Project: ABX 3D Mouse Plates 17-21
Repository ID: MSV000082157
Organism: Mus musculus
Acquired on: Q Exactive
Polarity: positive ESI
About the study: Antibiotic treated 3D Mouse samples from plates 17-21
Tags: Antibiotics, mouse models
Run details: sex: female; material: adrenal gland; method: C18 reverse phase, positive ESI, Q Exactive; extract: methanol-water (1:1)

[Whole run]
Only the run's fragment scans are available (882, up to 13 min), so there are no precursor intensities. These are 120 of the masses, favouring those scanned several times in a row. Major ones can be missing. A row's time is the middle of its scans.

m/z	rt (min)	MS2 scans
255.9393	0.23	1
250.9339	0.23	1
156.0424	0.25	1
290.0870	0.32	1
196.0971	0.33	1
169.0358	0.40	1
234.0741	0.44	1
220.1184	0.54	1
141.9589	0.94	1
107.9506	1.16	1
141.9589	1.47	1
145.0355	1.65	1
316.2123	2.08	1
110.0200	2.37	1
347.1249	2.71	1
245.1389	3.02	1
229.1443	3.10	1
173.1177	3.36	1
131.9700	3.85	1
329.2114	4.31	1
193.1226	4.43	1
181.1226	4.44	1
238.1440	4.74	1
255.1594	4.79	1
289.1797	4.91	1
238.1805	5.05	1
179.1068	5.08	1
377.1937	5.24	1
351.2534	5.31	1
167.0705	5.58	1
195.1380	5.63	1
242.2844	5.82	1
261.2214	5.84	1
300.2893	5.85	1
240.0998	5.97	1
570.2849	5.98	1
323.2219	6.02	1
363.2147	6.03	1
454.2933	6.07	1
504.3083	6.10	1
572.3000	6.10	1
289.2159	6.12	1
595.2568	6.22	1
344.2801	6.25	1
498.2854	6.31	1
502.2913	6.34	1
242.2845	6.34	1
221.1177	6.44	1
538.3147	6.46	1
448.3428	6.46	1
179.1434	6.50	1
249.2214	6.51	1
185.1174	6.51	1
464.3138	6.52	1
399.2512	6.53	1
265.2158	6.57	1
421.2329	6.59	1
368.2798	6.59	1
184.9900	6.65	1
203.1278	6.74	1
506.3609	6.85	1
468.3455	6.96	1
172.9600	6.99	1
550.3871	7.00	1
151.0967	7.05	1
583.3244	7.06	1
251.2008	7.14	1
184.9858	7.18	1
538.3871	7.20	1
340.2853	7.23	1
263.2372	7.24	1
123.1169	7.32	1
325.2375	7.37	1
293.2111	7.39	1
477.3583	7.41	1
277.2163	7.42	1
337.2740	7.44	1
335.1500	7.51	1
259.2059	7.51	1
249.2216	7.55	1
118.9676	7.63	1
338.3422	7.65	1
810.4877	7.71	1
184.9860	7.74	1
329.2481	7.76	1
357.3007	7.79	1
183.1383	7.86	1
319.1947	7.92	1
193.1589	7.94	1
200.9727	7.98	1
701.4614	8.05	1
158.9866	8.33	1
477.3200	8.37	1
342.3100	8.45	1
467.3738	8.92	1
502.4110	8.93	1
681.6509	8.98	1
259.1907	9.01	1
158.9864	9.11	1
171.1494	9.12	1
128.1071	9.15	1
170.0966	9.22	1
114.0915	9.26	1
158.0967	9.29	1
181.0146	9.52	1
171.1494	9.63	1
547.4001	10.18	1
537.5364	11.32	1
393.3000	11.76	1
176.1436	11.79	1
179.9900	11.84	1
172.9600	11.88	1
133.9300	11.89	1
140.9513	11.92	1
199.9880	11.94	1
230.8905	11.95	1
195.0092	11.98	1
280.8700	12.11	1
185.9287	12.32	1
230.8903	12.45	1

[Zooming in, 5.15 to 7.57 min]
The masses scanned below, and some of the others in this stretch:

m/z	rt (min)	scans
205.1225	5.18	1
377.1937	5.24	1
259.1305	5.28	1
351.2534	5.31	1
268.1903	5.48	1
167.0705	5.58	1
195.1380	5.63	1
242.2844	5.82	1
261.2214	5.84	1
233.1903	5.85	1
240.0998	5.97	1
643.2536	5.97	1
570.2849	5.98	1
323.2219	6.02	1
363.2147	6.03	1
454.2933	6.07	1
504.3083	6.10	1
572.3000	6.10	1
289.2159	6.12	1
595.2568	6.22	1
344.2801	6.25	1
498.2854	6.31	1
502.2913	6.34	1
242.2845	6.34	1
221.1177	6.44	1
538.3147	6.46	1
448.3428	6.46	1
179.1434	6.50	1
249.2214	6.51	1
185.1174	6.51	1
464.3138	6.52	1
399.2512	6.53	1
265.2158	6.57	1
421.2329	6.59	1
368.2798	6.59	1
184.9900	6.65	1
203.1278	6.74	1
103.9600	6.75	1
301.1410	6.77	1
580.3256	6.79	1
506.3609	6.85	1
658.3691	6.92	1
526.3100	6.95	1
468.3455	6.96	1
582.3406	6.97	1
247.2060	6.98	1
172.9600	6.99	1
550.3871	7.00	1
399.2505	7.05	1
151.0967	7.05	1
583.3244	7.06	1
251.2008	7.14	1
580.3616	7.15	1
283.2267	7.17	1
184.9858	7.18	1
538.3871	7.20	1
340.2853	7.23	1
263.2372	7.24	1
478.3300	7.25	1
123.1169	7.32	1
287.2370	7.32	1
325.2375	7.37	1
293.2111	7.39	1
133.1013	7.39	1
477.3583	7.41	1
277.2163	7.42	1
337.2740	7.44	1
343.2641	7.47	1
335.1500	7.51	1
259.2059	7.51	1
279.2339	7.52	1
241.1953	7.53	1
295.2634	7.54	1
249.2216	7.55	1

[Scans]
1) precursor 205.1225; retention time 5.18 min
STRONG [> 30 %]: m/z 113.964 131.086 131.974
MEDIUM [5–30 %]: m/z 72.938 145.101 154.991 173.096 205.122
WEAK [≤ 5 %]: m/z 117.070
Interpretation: The ion is C13H17O2+. Some main peaks are unassigned, so the spectrum may be mixed.

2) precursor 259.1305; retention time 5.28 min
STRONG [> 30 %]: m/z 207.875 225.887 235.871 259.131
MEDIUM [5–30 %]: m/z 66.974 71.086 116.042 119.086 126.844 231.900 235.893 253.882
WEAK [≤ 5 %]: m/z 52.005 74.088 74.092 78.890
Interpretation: Likely inorganic or metal-containing ion. Estimated probability 0.80.

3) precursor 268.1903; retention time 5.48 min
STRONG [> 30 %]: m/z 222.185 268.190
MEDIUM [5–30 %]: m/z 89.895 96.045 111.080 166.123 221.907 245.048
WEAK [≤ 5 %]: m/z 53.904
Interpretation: The ion is C15H26NO3+. A better scan would help confirm this. Estimated probability 0.91.
Fragment ions: 96.045: C5H6NO+; 111.080: C7H11O+; 166.123: C10H16NO+; 222.185: C14H24NO+; 268.190: C15H26NO3+ precursor

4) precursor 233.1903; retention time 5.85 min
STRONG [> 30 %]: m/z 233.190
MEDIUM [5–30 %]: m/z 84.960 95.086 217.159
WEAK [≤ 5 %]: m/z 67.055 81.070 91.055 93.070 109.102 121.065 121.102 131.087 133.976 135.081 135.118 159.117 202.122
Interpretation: The ion is C16H25O+. Estimated probability 0.99.
Fragment ions: 67.055: C5H7+; 81.070: C6H9+; 91.055: C7H7+; 93.070: C7H9+; 95.086: C7H11+; 109.102: C8H13+; 121.065: C8H9O+; 121.102: C9H13+; 135.081: C9H11O+; 135.118: C10H15+; 159.117: C12H15+; 217.159: C15H21O+; 233.190: C16H25O+ precursor

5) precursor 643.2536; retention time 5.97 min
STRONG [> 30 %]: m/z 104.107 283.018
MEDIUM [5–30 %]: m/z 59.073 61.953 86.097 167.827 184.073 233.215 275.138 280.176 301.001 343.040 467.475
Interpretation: By mass alone: 104.107 C5H14NO+, 86.097 C5H12N+.

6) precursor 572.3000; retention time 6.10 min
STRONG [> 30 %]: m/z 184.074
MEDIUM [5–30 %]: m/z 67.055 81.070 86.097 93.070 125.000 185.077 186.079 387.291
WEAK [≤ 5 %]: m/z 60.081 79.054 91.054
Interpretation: A weak lead: LPS 22:5, C28H46NO9P, [M+H]+. Estimated probability 0.62.
Fragment ions: 60.081: C3H10N+; 67.055: C5H7+; 79.054: C6H7+; 81.070: C6H9+; 86.097: C5H12N+; 91.054: C7H7+; 93.070: C7H9+; 125.000: C2H6O4P+; 184.074: C5H15NO4P+; 387.291: C25H39O3+

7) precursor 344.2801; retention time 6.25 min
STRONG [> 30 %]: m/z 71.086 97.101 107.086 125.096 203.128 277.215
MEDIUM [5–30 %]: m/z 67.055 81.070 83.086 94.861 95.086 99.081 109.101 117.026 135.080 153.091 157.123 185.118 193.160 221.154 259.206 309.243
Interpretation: Ion C19H38NO4+, likely [M+NH4]+ of C19H34O4; structure open. Estimated probability 0.86. Likely class: Fatty Acyls.
Fragment ions: 67.055: C5H7+; 71.086: C5H11+; 81.070: C6H9+; 83.086: C6H11+; 95.086: C7H11+; 97.101: C7H13+; 99.081: C6H11O+; 107.086: C8H11+; 109.101: C8H13+; 125.096: C8H13O+; 135.080: C9H11O+; 153.091: C9H13O2+; 157.123: C9H17O2+; 185.118: C10H17O3+; 203.128: C10H19O4+; 259.206: C18H27O+; 309.243: C19H33O3+

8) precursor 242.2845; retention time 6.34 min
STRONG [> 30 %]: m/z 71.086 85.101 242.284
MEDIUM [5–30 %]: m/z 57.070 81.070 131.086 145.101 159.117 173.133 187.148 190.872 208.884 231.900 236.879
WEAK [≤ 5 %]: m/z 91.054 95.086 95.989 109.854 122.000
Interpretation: The ion is C16H36N+.

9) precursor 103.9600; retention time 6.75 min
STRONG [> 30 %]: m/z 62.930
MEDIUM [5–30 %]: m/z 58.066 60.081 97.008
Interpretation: Likely inorganic or metal-containing ion. Estimated probability 0.80.

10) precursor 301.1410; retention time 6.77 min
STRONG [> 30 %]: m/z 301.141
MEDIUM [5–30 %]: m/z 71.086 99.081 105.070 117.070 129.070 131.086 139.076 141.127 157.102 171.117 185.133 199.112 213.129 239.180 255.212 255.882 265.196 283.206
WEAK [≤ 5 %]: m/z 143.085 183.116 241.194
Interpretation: Ion formula probably C16H22NaO4+. A better scan would help confirm this. Estimated probability 0.70.
Fragment ions: 71.086: C5H11+; 99.081: C6H11O+; 105.070: C8H9+; 117.070: C9H9+; 129.070: C10H9+; 131.086: C10H11+; 139.076: C8H11O2+; 141.127: C9H17O+; 143.085: C11H11+; 157.102: C12H13+; 171.117: C13H15+; 183.116: C14H15+; 185.133: C14H17+; 199.112: C14H15O+; 301.141: C16H22NaO4+ precursor

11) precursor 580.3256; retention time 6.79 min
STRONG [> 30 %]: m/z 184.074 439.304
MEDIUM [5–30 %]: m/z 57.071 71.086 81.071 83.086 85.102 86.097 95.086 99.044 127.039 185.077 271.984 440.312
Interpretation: Ion formula probably C27H51NO10P+. Estimated probability 0.89. Likely class: Glycerophospholipids.
Fragment ions: 57.071: C4H9+; 71.086: C5H11+; 81.071: C6H9+; 83.086: C6H11+; 85.102: C6H13+; 86.097: C5H12N+; 95.086: C7H11+; 99.044: C5H7O2+; 127.039: C6H7O3+; 184.074: C5H15NO4P+

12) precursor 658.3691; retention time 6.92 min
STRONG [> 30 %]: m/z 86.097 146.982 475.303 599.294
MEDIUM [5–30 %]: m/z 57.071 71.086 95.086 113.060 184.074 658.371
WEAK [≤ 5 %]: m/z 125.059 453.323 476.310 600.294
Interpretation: Ion formula probably C31H58NNaO10P+.
Fragment ions: 57.071: C4H9+; 71.086: C5H11+; 86.097: C5H12N+; 95.086: C7H11+; 113.060: C6H9O2+; 125.059: C7H9O2+; 146.982: C2H5NaO4P+; 453.323: C26H45O6+; 599.294: C28H49NaO10P+; 658.371: C31H58NNaO10P+ precursor

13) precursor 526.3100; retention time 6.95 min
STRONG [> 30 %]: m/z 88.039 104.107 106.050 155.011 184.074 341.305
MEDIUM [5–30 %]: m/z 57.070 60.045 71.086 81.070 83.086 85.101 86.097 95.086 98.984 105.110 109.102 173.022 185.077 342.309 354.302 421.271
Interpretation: By mass alone: 109.102 C8H13+, 106.050 C3H8NO3+, 104.107 C5H14NO+, 95.086 C7H11+, 88.039 C3H6NO2+, 86.097 C5H12N+, 85.101 C6H13+, 83.086 C6H11+, 81.070 C6H9+, 71.086 C5H11+, 60.045 C2H6NO+, 57.070 C4H9+.

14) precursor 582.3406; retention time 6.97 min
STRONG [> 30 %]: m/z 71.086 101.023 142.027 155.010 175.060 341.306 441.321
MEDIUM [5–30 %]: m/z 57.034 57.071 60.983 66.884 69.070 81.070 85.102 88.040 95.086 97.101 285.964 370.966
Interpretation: A weak lead: PE 22:1;O2, C27H52NO10P, [M+H]+. Estimated probability 0.87.
Fragment ions: 57.034: C3H5O+; 57.071: C4H9+; 69.070: C5H9+; 71.086: C5H11+; 81.070: C6H9+; 85.102: C6H13+; 88.040: C3H6NO2+; 95.086: C7H11+; 97.101: C7H13+; 101.023: C4H5O3+; 142.027: C2H9NO4P+; 155.010: C3H8O5P+; 175.060: C7H11O5+; 341.306: C21H41O3+; 441.321: C25H45O6+

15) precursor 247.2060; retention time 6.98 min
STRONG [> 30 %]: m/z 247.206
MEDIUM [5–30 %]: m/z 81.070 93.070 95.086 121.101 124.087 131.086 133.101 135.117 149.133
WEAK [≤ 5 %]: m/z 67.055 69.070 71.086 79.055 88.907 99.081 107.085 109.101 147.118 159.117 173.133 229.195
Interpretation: The ion is C17H27O+. Estimated probability 1.00. Likely class: Fatty Acyls.
Fragment ions: 67.055: C5H7+; 69.070: C5H9+; 71.086: C5H11+; 79.055: C6H7+; 81.070: C6H9+; 93.070: C7H9+; 95.086: C7H11+; 99.081: C6H11O+; 107.085: C8H11+; 109.101: C8H13+; 121.101: C9H13+; 131.086: C10H11+; 133.101: C10H13+; 135.117: C10H15+; 147.118: C11H15+; 149.133: C11H17+; 159.117: C12H15+; 173.133: C13H17+; 229.195: C17H25+; 247.206: C17H27O+ precursor

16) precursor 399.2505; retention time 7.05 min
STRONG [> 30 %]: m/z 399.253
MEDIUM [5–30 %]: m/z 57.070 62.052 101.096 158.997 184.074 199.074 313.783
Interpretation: By mass alone: 101.096 C6H13O+, 57.070 C4H9+. Candidate ion formulas, none certain: C18H40O7P+ 0.27.

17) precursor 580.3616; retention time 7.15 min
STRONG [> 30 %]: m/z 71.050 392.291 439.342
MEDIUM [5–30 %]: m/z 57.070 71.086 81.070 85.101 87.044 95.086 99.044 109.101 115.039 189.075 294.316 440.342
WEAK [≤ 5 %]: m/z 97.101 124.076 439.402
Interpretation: A weak lead: PE 23:1;O, C28H54NO9P, [M+H]+. Estimated probability 0.80.
Fragment ions: 57.070: C4H9+; 71.050: C4H7O+; 71.086: C5H11+; 81.070: C6H9+; 85.101: C6H13+; 87.044: C4H7O2+; 95.086: C7H11+; 97.101: C7H13+; 99.044: C5H7O2+; 109.101: C8H13+; 115.039: C5H7O3+; 124.076: C7H10NO+; 189.075: C8H13O5+; 294.316: C20H40N+; 392.291: C20H43NO4P+; 439.342: C26H47O5+

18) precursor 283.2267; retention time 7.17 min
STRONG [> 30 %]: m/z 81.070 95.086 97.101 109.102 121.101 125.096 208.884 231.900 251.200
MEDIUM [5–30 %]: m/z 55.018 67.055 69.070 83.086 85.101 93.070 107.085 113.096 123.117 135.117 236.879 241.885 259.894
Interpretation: A weak lead: FA 16:2;O methyl ester, C17H30O3, [M+H]+. Estimated probability 0.57.
Fragment ions: 55.018: C3H3O+; 67.055: C5H7+; 69.070: C5H9+; 81.070: C6H9+; 83.086: C6H11+; 85.101: C6H13+; 93.070: C7H9+; 95.086: C7H11+; 97.101: C7H13+; 107.085: C8H11+; 109.102: C8H13+; 113.096: C7H13O+; 121.101: C9H13+; 123.117: C9H15+; 125.096: C8H13O+; 135.117: C10H15+

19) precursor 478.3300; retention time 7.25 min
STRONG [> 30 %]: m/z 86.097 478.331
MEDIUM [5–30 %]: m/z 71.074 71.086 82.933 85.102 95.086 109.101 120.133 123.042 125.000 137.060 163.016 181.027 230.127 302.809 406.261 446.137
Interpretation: Probably LPC 16:0, C24H50NO7P, as [M+H-H2O]+. Estimated probability 0.70.
Fragment ions: 71.086: C5H11+; 85.102: C6H13+; 86.097: C5H12N+; 95.086: C7H11+; 109.101: C8H13+; 125.000: C2H6O4P+; 137.060: C8H9O2+; 163.016: C5H8O4P+; 181.027: C5H10O5P+; 478.331: C24H49NO6P+ precursor

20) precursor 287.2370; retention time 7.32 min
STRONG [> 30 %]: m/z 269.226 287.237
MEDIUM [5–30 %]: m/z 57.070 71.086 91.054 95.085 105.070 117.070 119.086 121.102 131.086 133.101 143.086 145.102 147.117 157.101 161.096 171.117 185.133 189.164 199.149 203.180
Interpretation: Ion C20H31O+, likely [M+H-H2O]+ of C20H32O2; structure open. Estimated probability 0.86.
Fragment ions: 57.070: C4H9+; 71.086: C5H11+; 91.054: C7H7+; 95.085: C7H11+; 105.070: C8H9+; 117.070: C9H9+; 119.086: C9H11+; 121.102: C9H13+; 131.086: C10H11+; 133.101: C10H13+; 143.086: C11H11+; 145.102: C11H13+; 147.117: C11H15+; 157.101: C12H13+; 161.096: C11H13O+; 171.117: C13H15+; 185.133: C14H17+; 189.164: C14H21+; 199.149: C15H19+; 203.180: C15H23+; 269.226: C20H29+; 287.237: C20H31O+ precursor

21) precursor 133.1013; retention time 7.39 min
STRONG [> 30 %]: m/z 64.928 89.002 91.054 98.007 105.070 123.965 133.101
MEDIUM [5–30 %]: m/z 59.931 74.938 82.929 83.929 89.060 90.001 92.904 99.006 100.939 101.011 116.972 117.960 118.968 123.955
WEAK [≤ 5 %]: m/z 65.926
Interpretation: Ion formula probably C10H13+. Some main peaks are unassigned, so the spectrum may be mixed.

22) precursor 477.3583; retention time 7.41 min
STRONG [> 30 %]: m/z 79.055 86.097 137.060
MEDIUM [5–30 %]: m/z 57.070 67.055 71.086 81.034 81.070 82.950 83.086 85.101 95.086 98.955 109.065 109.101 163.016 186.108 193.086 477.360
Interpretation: By mass alone: 109.101 C8H13+, 109.065 C7H9O+, 95.086 C7H11+, 86.097 C5H12N+, 85.101 C6H13+, 83.086 C6H11+, 81.070 C6H9+, 81.034 C5H5O+, 79.055 C6H7+, 71.086 C5H11+, 67.055 C5H7+, 57.070 C4H9+.

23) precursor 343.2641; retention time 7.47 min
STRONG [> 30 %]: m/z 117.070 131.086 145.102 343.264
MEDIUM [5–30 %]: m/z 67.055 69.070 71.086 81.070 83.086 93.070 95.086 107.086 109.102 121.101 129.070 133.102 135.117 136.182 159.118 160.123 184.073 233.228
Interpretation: Candidate ion formulas, none certain: C23H35O2+ 0.81. If C23H35O2+: assigned ions: 233.228 C17H29+, 159.118 C12H15+, 145.102 C11H13+, 135.117 C10H15+, 133.102 C10H13+, 131.086 C10H11+, 129.070 C10H9+, 121.101 C9H13+, 117.070 C9H9+, 109.102 C8H13+, 107.086 C8H11+, 95.086 C7H11+, 93.070 C7H9+, 83.086 C6H11+, 81.070 C6H9+, 71.086 C5H11+, 69.070 C5H9+, 67.055 C5H7+. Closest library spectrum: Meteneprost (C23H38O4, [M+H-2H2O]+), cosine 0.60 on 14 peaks; too weak to name it.

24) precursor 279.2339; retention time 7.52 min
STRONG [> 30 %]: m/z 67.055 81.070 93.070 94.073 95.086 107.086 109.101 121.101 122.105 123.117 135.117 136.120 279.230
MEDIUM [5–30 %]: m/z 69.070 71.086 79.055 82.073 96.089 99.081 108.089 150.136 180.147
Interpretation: By mass alone: 135.117 C10H15+, 123.117 C9H15+, 121.101 C9H13+, 109.101 C8H13+, 107.086 C8H11+, 99.081 C6H11O+, 95.086 C7H11+, 93.070 C7H9+, 81.070 C6H9+, 79.055 C6H7+, 71.086 C5H11+, 69.070 C5H9+, 67.055 C5H7+.

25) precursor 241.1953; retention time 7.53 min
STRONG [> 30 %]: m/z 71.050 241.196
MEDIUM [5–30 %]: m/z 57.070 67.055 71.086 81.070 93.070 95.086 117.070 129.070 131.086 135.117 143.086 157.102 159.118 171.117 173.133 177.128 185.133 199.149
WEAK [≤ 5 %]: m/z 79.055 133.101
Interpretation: Ion formula probably C18H25+. Estimated probability 0.80.
Fragment ions: 57.070: C4H9+; 67.055: C5H7+; 71.086: C5H11+; 79.055: C6H7+; 81.070: C6H9+; 93.070: C7H9+; 95.086: C7H11+; 117.070: C9H9+; 129.070: C10H9+; 131.086: C10H11+; 133.101: C10H13+; 135.117: C10H15+; 143.086: C11H11+; 157.102: C12H13+; 159.118: C12H15+; 171.117: C13H15+; 173.133: C13H17+; 185.133: C14H17+; 199.149: C15H19+; 241.196: C18H25+ precursor

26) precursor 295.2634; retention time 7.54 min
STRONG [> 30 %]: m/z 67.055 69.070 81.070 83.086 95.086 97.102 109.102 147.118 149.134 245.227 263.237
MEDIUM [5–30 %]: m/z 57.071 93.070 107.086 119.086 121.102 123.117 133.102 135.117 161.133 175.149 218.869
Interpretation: A weak lead: FA 18:1;O methyl ester, C19H36O3, [M+H-H2O]+. Estimated probability 0.65.
Fragment ions: 57.071: C4H9+; 67.055: C5H7+; 69.070: C5H9+; 81.070: C6H9+; 83.086: C6H11+; 93.070: C7H9+; 95.086: C7H11+; 97.102: C7H13+; 107.086: C8H11+; 109.102: C8H13+; 119.086: C9H11+; 121.102: C9H13+; 123.117: C9H15+; 133.102: C10H13+; 135.117: C10H15+; 147.118: C11H15+; 149.134: C11H17+; 161.133: C12H17+; 245.227: C18H29+; 263.237: C18H31O+

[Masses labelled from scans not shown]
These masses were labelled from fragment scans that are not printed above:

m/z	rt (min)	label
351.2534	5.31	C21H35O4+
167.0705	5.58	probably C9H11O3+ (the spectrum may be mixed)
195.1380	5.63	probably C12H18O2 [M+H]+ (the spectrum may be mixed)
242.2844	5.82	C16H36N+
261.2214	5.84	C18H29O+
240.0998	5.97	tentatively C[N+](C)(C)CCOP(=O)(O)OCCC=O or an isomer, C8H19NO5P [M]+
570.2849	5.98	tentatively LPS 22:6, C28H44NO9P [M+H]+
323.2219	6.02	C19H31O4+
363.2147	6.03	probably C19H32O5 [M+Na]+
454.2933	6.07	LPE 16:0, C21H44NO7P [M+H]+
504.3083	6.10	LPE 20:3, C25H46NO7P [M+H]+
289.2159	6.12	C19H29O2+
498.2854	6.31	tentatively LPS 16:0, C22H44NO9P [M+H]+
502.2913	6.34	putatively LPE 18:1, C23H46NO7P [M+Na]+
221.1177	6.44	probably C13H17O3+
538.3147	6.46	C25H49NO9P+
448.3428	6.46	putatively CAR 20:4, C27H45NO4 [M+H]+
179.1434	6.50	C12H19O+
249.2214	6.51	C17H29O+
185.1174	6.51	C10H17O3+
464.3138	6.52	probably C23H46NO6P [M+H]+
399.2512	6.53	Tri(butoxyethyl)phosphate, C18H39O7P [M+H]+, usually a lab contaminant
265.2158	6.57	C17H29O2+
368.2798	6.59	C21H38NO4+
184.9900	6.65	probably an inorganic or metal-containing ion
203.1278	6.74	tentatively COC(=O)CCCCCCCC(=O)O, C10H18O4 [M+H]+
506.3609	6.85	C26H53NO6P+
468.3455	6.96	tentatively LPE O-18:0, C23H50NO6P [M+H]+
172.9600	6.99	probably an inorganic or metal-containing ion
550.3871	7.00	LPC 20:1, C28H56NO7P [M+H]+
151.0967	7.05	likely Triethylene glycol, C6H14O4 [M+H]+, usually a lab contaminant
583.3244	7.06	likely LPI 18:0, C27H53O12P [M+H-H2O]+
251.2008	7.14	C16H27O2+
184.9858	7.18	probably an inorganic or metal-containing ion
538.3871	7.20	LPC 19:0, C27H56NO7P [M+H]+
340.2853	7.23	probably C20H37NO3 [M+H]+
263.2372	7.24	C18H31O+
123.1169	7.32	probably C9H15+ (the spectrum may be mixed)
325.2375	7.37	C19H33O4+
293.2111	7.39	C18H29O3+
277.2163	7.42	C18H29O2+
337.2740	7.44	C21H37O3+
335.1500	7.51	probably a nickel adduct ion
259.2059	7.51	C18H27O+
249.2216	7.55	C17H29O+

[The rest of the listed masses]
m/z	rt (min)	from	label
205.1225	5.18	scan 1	probably C13H17O2+ (the spectrum may be mixed)
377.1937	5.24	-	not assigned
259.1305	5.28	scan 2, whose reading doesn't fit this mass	not assigned
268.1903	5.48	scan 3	probably C15H26NO3+
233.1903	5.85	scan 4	C16H25O+
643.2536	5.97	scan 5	not assigned
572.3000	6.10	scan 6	tentatively LPS 22:5, C28H46NO9P [M+H]+
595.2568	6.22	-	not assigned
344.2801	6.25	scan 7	probably C19H34O4 [M+NH4]+
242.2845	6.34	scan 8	probably C16H36N+
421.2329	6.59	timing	probably [M+Na]+ of the molecule that gives 399.2512 (Tri(butoxyethyl)phosphate), usually a lab contaminant
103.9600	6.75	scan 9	probably an inorganic or metal-containing ion
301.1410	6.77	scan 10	tentatively C16H22NaO4+
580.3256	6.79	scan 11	tentatively C27H51NO10P+
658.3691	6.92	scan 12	tentatively C31H58NNaO10P+
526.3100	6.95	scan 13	not assigned
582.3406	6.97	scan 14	tentatively PE 22:1;O2, C27H52NO10P [M+H]+
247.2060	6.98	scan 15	C17H27O+
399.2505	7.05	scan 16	not assigned
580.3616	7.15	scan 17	tentatively PE 23:1;O, C28H54NO9P [M+H]+
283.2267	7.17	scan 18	tentatively FA 16:2;O methyl ester, C17H30O3 [M+H]+
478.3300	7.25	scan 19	likely LPC 16:0, C24H50NO7P [M+H-H2O]+
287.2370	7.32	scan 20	probably C20H32O2 [M+H-H2O]+
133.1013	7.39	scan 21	tentatively C10H13+ (the spectrum may be mixed)
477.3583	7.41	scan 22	not assigned
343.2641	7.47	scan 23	not assigned
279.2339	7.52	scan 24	not assigned
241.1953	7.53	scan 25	tentatively C18H25+
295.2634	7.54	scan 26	tentatively FA 18:1;O methyl ester, C19H36O3 [M+H-H2O]+

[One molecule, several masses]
- At 6.53 min, 2 masses probably come from one molecule, Tri(butoxyethyl)phosphate (C18H39O7P), usually a lab contaminant: 399.2512 [M+H]+ and 421.2329 [M+Na]+.